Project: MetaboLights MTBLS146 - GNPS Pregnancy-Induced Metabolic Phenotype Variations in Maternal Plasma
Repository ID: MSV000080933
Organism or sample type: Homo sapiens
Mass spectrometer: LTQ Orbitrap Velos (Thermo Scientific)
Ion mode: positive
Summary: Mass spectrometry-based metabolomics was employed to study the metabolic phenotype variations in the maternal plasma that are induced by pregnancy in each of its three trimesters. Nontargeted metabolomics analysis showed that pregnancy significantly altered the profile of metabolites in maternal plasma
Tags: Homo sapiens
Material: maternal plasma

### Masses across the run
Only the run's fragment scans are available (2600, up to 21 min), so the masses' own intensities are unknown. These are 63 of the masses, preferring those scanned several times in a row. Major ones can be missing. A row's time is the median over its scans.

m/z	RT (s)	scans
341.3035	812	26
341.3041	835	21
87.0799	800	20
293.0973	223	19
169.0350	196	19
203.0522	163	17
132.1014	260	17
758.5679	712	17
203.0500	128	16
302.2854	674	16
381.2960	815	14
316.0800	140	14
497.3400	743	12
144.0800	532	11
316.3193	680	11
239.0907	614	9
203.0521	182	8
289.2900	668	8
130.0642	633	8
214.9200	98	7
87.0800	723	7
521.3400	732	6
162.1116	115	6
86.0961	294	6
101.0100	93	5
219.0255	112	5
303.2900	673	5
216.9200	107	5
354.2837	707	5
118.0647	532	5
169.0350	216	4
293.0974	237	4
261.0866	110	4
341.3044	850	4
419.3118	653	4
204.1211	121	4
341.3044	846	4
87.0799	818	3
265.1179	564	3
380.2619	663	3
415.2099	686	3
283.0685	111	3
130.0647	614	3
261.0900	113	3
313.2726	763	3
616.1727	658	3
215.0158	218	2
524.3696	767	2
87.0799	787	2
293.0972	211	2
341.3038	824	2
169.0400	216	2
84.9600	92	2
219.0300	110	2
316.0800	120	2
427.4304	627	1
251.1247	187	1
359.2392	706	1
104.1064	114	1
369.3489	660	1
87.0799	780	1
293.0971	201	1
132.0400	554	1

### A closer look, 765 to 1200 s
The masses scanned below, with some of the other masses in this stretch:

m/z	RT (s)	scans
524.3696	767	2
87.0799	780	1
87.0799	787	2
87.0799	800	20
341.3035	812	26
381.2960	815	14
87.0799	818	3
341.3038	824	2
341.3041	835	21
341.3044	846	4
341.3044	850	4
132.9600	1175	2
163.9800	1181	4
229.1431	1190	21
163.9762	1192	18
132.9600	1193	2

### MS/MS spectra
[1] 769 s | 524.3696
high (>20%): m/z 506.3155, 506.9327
Tentative composition C26H55NO7P+. Some main peaks are unassigned, so the spectrum may be mixed.

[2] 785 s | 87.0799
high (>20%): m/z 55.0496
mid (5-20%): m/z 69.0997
Tentative composition C5H11O+. A better scan would help confirm this. Some main peaks are unassigned, so the spectrum may be mixed.

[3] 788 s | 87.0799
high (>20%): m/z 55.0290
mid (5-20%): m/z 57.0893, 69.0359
Tentative composition C5H11O+. A better scan would help confirm this. Some main peaks are unassigned, so the spectrum may be mixed.

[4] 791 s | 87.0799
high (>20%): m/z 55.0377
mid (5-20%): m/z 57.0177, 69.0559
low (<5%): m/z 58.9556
The ion is C5H11O+. A better scan would help confirm this. Some main peaks are unassigned, so the spectrum may be mixed.

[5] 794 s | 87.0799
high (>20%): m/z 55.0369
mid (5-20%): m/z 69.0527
Tentative composition C5H11O+. A better scan would help confirm this. Some main peaks are unassigned, so the spectrum may be mixed.

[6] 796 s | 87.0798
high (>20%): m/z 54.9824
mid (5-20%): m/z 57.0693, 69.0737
The ion is C5H11O+. A better scan would help confirm this. Some main peaks are unassigned, so the spectrum may be mixed.

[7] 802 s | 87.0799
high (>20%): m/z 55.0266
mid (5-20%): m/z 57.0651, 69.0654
The ion is C5H11O+. A better scan would help confirm this. Some main peaks are unassigned, so the spectrum may be mixed.

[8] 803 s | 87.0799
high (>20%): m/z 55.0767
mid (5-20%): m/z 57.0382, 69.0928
Tentative composition C5H11O+. A better scan would help confirm this. Some main peaks are unassigned, so the spectrum may be mixed.

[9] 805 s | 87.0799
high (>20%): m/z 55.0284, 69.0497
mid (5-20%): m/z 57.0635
Tentative composition C5H11O+. A better scan would help confirm this. Some main peaks are unassigned, so the spectrum may be mixed.

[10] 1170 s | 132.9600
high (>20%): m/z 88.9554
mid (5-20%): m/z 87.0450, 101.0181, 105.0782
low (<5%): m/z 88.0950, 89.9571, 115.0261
Reads as inorganic or metal-containing ion. A better scan would help confirm this. Confidence 0.78.

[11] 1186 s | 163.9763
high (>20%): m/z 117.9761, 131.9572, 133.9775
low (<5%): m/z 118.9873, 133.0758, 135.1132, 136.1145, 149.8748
Likely iron adduct ion: FeC3H8O4+. A better scan would help confirm this. Confidence 0.86.

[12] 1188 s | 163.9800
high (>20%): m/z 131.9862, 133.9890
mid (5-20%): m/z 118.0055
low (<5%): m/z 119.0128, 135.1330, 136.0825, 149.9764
Reads as inorganic or metal-containing ion. A better scan would help confirm this. Confidence 0.78.

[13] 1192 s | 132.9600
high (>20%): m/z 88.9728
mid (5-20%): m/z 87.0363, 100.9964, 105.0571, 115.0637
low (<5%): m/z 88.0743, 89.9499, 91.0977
Reads as inorganic or metal-containing ion. A better scan would help confirm this. Confidence 0.78.

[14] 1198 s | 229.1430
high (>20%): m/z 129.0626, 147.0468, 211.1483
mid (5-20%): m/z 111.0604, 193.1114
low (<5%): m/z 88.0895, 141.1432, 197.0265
Tentative composition C12H21O4+. A better scan would help confirm this. Some main peaks are unassigned, so the spectrum may be mixed.

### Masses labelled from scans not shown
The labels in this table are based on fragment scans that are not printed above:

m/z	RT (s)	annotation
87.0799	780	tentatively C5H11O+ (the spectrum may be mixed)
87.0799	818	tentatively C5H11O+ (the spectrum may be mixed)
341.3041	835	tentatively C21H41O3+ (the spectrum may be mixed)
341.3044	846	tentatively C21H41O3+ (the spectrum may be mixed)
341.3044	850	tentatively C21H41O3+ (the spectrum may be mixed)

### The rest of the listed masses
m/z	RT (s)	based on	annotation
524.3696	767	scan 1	tentatively C26H55NO7P+ (the spectrum may be mixed)
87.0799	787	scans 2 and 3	tentatively C5H11O+ (the spectrum may be mixed)
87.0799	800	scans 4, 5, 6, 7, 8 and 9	probably C5H11O+ (the spectrum may be mixed)
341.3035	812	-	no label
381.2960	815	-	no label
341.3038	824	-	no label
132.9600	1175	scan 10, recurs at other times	probably an inorganic or metal-containing ion (perhaps background, or a peak's tail)
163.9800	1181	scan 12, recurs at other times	probably an inorganic or metal-containing ion (perhaps background, or a peak's tail)
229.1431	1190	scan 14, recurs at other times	tentatively C12H21O4+ (the spectrum may be mixed) (perhaps background, or a peak's tail)
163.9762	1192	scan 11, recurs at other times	probably an iron adduct ion (perhaps background, or a peak's tail)
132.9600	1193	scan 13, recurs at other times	probably an inorganic or metal-containing ion (perhaps background, or a peak's tail)